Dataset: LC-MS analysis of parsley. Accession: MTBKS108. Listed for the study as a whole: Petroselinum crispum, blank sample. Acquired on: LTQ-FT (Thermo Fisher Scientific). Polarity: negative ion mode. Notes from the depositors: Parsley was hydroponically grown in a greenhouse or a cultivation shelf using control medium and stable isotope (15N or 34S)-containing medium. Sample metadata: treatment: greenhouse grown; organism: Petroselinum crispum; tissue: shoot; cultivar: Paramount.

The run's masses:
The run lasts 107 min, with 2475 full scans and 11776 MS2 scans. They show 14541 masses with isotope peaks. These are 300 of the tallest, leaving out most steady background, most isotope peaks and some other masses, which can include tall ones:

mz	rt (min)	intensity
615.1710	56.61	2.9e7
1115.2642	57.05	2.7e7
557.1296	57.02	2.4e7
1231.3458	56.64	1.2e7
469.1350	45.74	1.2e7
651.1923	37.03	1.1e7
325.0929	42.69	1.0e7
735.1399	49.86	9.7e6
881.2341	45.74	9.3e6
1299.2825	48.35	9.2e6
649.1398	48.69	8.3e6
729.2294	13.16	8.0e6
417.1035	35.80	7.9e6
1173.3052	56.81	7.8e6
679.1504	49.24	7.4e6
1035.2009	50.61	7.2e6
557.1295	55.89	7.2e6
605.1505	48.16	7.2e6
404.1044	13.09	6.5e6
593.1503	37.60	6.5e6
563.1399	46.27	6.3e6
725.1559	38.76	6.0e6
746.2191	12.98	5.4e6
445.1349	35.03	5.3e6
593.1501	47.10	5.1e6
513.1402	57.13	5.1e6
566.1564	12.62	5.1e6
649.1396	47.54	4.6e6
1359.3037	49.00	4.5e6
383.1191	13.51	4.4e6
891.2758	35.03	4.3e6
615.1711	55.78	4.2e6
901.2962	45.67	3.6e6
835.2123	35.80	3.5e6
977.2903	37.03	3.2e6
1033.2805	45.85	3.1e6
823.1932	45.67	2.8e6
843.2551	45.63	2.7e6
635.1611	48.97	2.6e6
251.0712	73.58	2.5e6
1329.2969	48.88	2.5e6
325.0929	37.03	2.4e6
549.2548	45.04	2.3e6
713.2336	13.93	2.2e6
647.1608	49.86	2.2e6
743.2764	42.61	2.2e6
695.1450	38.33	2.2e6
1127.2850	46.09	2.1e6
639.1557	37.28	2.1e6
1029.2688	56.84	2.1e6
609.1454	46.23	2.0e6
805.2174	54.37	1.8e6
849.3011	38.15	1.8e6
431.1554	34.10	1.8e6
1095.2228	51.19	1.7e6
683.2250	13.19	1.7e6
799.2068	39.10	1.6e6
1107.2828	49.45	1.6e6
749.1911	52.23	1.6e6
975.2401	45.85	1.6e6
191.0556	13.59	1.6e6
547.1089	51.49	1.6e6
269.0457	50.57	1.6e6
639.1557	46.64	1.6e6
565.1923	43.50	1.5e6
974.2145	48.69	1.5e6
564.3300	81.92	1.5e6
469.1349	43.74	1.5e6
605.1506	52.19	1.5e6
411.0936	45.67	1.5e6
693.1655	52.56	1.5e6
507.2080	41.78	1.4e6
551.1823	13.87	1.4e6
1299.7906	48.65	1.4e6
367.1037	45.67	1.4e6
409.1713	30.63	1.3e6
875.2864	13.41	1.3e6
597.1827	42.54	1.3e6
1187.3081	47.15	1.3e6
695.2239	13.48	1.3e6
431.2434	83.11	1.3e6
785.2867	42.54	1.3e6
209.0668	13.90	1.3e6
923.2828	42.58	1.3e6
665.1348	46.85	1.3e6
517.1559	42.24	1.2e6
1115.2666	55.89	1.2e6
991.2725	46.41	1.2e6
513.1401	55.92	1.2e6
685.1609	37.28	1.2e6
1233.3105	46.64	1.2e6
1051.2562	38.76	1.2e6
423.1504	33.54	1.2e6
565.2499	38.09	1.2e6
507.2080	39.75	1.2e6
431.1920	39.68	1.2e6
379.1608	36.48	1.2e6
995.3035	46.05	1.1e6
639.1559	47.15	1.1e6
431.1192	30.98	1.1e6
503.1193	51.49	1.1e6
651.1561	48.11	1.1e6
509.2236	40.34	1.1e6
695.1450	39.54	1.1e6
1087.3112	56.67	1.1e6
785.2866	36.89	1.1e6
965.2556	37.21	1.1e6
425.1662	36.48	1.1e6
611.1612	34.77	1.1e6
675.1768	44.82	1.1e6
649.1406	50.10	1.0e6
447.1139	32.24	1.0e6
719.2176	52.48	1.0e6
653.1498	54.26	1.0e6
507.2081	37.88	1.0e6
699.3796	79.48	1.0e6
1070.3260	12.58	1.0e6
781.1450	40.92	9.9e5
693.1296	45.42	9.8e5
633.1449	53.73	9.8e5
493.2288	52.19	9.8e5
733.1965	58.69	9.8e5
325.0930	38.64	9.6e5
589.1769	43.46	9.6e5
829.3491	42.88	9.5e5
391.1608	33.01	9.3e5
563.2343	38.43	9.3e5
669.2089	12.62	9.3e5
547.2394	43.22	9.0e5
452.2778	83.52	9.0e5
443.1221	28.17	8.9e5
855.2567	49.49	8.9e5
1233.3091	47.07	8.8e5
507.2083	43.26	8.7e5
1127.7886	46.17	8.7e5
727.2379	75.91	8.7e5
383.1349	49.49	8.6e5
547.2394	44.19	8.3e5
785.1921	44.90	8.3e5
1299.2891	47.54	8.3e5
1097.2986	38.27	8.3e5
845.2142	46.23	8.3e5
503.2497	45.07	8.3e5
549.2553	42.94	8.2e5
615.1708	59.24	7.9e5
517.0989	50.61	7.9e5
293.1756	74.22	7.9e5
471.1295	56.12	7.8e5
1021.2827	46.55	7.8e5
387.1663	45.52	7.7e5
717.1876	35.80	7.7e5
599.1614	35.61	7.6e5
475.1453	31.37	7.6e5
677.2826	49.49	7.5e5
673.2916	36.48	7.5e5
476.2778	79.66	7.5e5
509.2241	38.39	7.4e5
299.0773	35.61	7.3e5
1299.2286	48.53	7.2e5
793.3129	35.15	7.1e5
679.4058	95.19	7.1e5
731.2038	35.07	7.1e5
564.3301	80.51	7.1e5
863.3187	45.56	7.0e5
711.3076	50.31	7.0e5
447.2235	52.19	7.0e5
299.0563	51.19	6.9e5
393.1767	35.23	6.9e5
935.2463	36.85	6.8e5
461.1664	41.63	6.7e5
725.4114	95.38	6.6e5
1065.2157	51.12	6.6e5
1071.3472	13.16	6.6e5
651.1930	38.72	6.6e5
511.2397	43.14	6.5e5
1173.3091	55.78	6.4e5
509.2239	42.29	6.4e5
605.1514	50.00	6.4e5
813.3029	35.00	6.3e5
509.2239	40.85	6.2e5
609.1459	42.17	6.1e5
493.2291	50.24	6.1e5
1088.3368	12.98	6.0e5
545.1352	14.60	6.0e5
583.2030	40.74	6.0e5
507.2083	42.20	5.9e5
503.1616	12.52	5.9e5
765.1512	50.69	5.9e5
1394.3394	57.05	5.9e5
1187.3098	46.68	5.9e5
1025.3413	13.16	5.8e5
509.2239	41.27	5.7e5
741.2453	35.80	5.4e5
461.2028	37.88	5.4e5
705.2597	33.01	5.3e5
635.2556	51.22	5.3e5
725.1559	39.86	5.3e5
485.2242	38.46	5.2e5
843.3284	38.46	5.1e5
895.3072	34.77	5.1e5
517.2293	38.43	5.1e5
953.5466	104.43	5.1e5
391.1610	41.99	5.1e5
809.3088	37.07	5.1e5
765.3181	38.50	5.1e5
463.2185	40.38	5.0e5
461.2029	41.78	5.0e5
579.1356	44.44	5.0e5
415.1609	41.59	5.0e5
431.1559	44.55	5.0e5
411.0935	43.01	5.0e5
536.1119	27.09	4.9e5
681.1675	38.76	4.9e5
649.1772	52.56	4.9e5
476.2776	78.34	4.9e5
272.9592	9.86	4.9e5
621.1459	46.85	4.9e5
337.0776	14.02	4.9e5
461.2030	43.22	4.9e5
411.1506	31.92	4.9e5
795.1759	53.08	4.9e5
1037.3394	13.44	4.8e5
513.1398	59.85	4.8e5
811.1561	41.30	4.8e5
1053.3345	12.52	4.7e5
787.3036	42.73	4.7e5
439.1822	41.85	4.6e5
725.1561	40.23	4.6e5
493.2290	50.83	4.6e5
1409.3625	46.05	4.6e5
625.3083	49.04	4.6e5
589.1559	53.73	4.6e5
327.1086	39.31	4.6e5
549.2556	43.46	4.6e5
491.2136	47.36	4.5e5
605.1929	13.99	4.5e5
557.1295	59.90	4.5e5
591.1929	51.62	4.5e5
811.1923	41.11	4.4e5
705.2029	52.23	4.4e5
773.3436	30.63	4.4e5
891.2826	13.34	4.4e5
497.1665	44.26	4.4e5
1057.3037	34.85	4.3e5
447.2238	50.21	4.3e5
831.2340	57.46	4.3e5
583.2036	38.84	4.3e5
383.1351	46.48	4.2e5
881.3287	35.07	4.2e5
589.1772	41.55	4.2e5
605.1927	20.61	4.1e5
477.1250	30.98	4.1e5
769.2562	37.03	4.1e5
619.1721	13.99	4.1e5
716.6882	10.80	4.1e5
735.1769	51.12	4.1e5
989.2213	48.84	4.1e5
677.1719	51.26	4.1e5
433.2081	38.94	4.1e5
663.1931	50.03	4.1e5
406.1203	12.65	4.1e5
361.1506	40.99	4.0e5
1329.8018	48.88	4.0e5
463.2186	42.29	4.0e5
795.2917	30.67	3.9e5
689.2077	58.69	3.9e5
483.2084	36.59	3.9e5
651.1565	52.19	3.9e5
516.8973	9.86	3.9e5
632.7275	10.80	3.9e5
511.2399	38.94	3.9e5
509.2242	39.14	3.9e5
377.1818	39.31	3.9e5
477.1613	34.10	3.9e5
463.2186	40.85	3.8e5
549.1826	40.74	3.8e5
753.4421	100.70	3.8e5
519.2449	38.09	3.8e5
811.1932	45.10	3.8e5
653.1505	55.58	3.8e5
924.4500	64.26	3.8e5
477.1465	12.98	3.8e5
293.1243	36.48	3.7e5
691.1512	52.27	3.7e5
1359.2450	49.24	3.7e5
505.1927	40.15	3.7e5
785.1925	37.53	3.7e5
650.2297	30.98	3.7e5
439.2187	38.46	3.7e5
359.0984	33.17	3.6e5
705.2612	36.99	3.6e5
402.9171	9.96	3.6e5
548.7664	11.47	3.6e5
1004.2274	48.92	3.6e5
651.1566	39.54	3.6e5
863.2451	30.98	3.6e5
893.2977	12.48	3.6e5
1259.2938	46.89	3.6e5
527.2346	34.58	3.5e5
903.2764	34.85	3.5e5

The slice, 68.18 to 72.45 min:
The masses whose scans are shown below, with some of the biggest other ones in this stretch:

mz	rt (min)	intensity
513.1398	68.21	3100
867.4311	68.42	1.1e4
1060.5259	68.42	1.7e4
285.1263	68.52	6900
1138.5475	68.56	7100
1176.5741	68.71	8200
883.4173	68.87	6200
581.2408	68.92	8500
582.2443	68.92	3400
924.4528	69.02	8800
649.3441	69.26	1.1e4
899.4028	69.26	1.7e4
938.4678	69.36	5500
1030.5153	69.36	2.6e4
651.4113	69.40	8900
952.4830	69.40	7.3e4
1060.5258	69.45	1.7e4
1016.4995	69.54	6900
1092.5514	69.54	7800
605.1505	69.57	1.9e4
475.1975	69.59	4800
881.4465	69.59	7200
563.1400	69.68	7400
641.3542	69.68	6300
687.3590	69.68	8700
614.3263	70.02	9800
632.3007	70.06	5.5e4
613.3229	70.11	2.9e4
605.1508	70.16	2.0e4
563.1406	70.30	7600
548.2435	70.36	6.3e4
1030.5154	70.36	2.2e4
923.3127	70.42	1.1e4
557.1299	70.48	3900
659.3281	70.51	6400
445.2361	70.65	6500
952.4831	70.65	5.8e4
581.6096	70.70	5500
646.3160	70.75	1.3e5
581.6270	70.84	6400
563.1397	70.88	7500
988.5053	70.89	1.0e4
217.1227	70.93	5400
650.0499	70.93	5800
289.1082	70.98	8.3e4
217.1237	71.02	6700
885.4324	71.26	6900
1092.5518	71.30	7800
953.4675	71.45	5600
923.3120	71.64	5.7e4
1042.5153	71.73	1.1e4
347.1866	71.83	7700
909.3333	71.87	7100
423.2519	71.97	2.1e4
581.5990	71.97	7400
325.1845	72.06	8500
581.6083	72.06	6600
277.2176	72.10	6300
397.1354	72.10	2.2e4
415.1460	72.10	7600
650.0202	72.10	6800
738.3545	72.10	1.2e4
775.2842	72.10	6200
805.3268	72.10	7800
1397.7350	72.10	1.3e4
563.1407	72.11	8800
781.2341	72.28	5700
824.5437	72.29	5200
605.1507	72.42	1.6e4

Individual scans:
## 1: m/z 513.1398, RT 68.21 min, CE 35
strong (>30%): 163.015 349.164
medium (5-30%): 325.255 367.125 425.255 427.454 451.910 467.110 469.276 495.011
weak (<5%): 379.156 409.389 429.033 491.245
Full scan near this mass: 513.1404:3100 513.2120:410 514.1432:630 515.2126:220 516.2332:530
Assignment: Candidate ion formulas, none certain: C18H31N2O11P2-, score 0.17.

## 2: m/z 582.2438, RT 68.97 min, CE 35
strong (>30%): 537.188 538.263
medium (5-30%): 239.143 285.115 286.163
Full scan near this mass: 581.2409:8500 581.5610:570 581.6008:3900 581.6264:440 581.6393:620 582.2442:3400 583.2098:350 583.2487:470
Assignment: Candidate ion formulas, none certain: C21H46NO13P2-, score 0.52. If C21H46NO13P2-: fragment formulas: 537.188 C19H39O13P2-, 239.143 C10H24O4P-. Neutral losses: C2H7N to 537.188. The spectrum may be mixed.

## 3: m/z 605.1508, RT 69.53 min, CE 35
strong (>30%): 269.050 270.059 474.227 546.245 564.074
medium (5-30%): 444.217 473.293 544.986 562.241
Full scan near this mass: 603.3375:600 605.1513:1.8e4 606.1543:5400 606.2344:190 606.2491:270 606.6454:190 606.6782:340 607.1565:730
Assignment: Tentative composition C28H29O15-. Much of the strong signal is not assigned to this ion.

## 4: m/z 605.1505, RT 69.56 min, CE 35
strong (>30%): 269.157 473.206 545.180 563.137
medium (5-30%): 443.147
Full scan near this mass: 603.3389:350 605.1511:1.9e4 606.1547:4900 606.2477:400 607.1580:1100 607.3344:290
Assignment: Tentative composition C28H29O15-. A better scan would help confirm this.

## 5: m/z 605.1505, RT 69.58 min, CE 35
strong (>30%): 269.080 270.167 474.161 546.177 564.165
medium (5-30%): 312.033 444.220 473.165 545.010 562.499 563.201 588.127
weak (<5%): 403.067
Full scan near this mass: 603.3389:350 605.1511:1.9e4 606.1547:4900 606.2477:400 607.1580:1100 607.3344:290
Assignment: Tentative composition C28H29O15-. A better scan would help confirm this. Much of the strong signal is not assigned to this ion.

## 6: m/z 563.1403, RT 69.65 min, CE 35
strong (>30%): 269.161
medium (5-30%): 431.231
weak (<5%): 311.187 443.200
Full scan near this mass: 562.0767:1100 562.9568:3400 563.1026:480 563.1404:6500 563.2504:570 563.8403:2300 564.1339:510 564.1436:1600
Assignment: Tentative composition C26H27O14-. A better scan would help confirm this. The spectrum may be mixed.

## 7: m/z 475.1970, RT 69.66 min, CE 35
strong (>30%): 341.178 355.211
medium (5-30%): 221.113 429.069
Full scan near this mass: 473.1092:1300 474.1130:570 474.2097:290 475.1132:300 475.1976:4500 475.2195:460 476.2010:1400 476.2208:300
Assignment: Tentative composition C25H31O9-.

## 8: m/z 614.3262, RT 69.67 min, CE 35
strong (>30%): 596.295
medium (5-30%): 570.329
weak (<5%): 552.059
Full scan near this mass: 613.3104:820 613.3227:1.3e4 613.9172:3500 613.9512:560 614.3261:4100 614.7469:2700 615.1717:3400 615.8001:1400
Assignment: Tentative composition C31H49O12-. The selected precursor is its M+1 isotope peak. The spectrum may be mixed.

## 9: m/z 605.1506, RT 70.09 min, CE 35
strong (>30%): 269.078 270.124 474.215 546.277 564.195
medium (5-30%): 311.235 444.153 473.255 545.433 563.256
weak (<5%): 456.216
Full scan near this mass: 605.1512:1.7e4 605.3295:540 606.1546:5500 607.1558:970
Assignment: Tentative composition C28H29O15-. Much of the strong signal is not assigned to this ion.

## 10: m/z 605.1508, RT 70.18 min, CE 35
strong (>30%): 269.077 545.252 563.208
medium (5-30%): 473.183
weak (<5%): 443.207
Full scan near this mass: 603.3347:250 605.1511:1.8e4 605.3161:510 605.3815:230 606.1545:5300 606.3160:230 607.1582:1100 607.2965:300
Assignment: Tentative composition C28H29O15-. A better scan would help confirm this. Much of the strong signal is not assigned to this ion.

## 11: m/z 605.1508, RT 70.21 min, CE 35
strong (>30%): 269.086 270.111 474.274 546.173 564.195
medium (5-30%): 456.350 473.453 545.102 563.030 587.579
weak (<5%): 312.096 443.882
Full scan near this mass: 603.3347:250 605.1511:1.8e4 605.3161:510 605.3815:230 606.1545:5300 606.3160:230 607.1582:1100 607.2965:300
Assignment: Tentative composition C28H29O15-. Much of the strong signal is not assigned to this ion.

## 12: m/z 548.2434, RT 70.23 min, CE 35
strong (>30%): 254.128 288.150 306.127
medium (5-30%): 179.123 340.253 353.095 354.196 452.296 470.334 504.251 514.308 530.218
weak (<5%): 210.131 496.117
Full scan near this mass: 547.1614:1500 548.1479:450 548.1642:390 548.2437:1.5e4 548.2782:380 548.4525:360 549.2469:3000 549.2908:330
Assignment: Candidate ion formulas, none certain: C27H38N3O7S-, score 0.34; C20H43N3O10PS-, score 0.24.

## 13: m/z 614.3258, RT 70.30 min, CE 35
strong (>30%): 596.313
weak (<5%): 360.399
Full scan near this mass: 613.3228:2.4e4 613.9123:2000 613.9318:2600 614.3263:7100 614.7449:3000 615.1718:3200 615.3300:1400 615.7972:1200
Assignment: Candidate ion formulas, none certain: C34H49NO7P-, score 0.59. If right, neutral C34H50NO7P, [M-H]-. The spectrum may be mixed.

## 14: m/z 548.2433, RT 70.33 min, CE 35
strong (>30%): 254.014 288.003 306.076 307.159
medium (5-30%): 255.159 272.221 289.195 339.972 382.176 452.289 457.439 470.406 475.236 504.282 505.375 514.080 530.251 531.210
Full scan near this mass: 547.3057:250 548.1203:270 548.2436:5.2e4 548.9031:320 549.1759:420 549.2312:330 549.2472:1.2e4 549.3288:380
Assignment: Candidate ion formulas, none certain: C27H38N3O7S-, score 0.32.

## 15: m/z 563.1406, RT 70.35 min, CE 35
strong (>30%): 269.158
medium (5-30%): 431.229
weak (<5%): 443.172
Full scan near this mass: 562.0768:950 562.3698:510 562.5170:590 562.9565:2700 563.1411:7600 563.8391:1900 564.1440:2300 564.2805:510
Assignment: Ion formula C26H27O14-; adduct and structure open. A better scan would help confirm this. Much of the strong signal is not assigned to this ion.

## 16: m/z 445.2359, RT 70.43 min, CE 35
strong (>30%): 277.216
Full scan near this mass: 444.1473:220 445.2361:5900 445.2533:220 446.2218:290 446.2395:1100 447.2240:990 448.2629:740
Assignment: Unassigned.

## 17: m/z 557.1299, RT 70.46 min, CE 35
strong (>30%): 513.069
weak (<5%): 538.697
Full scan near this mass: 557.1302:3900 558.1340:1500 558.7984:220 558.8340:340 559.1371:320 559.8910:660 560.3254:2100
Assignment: Candidate ion formulas, none certain: C27H25O13-, score 0.70. If right, neutral C27H26O13, [M-H]-.

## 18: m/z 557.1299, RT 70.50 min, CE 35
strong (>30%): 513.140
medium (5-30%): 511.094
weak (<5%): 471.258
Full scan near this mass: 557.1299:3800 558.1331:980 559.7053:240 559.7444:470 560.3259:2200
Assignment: Candidate ion formulas, none certain: C28H21N4O9-, score 0.09. Neutral losses: CO2 to 513.140.

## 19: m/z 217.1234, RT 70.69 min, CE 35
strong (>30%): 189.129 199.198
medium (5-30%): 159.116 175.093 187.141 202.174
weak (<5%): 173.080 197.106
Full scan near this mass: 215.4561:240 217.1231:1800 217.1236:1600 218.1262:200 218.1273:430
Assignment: Tentative composition C14H17O2-.
Peak formulas, by exact mass: m/z 189.129 C13H17O- loss of CO

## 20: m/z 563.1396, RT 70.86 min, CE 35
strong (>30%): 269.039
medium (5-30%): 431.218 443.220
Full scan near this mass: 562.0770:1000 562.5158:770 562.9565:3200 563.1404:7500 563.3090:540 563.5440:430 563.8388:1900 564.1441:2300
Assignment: C26H27O14-; most likely C26H28O14 as [M-H]-. No structure assigned.
Ranked candidates for C26H28O14 [M-H]-: 29% Apiin, O=c1cc(-c2ccc(O)cc2)oc2cc(OC3OC(CO)C(O)C(O)C3OC3OCC(O)(CO)C3O)cc(O)c12 | 5% O=c1cc(-c2ccc(O)cc2)oc2cc(OC3OC(CO)C(OC4OCC(O)(CO)C4O)C(O)C3O)cc(O)c12 | 4% O=c1cc(-c2ccc(OC3OC(CO)C(OC4OC(CO)C(O)C4O)C(O)C3O)cc2)oc2cc(O)cc(O)c12 | 4% lucidin 3-O-beta-primveroside, O=C1c2ccccc2C(=O)c2c1cc(OC1OC(COC3OCC(O)C(O)C3O)C(O)C(O)C1O)c(CO)c2O | 4% O=c1cc(-c2ccc(O)cc2)oc2cc(OC3OC(CO)C(O)C(O)C3OC3OCC(O)C(O)C3O)cc(O)c12 | 54% none of these

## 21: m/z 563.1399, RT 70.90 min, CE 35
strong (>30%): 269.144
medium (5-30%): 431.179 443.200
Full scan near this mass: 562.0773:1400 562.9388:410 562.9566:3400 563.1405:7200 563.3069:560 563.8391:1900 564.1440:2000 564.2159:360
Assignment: Ion formula C26H27O14-; adduct and structure open. A better scan would help confirm this. Much of the strong signal is not assigned to this ion.

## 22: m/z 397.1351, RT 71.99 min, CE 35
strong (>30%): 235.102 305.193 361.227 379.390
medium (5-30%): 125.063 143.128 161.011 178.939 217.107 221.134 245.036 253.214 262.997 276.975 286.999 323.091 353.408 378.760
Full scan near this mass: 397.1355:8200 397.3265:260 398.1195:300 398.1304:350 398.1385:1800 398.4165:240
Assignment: Tentative composition C15H25O12-. A better scan would help confirm this. Much of the strong signal is not assigned to this ion.

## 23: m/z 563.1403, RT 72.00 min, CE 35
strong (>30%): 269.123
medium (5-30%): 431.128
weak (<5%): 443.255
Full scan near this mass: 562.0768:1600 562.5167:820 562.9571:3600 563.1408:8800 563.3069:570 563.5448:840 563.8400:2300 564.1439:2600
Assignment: Tentative composition C26H27O14-. A better scan would help confirm this.

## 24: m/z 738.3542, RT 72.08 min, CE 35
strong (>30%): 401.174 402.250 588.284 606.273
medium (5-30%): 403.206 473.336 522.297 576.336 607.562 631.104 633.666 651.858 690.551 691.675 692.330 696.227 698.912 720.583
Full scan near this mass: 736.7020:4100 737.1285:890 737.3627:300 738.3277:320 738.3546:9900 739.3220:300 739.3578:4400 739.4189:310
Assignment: Candidate ion formulas, none certain: C33H56NO17-, score 0.65; C44H53NO7P-, score 0.33. If C33H56NO17-: peaks explained: 588.284 C31H42NO10-, 403.206 C30H27O-, 402.250 C20H36NO7-, 401.174 C26H25O4-.

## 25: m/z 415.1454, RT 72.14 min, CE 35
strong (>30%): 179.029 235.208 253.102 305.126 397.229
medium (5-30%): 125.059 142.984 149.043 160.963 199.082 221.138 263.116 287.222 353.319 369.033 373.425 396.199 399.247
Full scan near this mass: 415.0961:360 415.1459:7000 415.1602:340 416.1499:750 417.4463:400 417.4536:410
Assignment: Tentative composition C15H27O13-. This ion alone may not settle the call. Much of the strong signal is not assigned to this ion.

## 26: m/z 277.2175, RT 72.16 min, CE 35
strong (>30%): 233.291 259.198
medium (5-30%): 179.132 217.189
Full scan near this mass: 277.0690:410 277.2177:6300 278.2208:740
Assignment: Tentative composition C18H29O2-. A better scan would help confirm this. Much of the strong signal is not assigned to this ion.

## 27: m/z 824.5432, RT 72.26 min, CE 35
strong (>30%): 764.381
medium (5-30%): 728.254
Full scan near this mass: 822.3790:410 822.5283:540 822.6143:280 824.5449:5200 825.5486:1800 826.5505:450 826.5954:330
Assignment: Tentative composition C45H79NO10P-. A better scan would help confirm this. Much of the strong signal is not assigned to this ion.

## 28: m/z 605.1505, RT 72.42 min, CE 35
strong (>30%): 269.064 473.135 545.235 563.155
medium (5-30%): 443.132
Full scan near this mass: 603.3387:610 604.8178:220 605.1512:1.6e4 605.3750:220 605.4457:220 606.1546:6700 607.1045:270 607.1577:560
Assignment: Tentative composition C28H29O15-. A better scan would help confirm this.

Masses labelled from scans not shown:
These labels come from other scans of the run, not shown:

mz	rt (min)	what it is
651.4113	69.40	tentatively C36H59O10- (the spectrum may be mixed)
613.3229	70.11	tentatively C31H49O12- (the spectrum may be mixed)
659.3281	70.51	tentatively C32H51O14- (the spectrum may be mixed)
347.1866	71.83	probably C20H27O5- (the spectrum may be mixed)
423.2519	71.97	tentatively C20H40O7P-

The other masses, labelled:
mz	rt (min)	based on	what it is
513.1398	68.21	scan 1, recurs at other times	unknown (perhaps background, or a peak's tail)
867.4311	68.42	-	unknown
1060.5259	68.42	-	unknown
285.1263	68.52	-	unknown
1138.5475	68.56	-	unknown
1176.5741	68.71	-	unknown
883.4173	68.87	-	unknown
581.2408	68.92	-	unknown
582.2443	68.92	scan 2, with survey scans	probably an isotope peak of 581.2408
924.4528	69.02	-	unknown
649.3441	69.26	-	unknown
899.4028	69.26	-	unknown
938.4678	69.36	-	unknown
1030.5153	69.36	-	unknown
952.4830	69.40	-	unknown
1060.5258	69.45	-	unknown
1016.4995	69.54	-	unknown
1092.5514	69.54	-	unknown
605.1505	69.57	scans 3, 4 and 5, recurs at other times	tentatively C28H29O15- (the spectrum may be mixed) (perhaps background, or a peak's tail)
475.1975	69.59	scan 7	tentatively C25H31O9-
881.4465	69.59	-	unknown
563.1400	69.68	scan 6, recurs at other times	tentatively C26H27O14- (the spectrum may be mixed) (perhaps background, or a peak's tail)
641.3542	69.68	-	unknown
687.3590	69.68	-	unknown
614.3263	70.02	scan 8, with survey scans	probably an isotope peak of 613.3229
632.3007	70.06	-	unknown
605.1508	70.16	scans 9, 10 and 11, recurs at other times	tentatively C28H29O15- (the spectrum may be mixed) (perhaps background, or a peak's tail)
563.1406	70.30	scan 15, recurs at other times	probably C26H27O14- (the spectrum may be mixed) (perhaps background, or a peak's tail)
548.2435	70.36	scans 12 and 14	unknown
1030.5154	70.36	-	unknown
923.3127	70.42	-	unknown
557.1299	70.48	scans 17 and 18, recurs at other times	unknown (perhaps background, or a peak's tail)
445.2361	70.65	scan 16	unknown
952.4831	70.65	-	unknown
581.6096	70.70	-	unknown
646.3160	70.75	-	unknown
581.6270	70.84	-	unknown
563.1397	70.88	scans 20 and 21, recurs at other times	probably C26H28O14 [M-H]- (perhaps background, or a peak's tail)
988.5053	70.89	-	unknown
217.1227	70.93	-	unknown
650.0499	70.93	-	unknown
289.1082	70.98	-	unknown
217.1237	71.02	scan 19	tentatively C14H17O2-
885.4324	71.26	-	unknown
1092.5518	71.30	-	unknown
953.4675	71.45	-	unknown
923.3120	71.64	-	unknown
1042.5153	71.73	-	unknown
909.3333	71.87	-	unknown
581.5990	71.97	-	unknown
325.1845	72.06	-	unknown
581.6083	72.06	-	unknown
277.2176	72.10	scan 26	tentatively C18H29O2- (the spectrum may be mixed)
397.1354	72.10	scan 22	tentatively C15H25O12- (the spectrum may be mixed)
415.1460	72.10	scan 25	tentatively C15H27O13- (the spectrum may be mixed)
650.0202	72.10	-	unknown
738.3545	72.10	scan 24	unknown
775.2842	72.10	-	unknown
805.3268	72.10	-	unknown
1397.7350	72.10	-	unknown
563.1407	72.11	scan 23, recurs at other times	tentatively C26H27O14- (perhaps background, or a peak's tail)
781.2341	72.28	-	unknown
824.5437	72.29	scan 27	tentatively C45H79NO10P- (the spectrum may be mixed)
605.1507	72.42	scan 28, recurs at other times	tentatively C28H29O15- (perhaps background, or a peak's tail)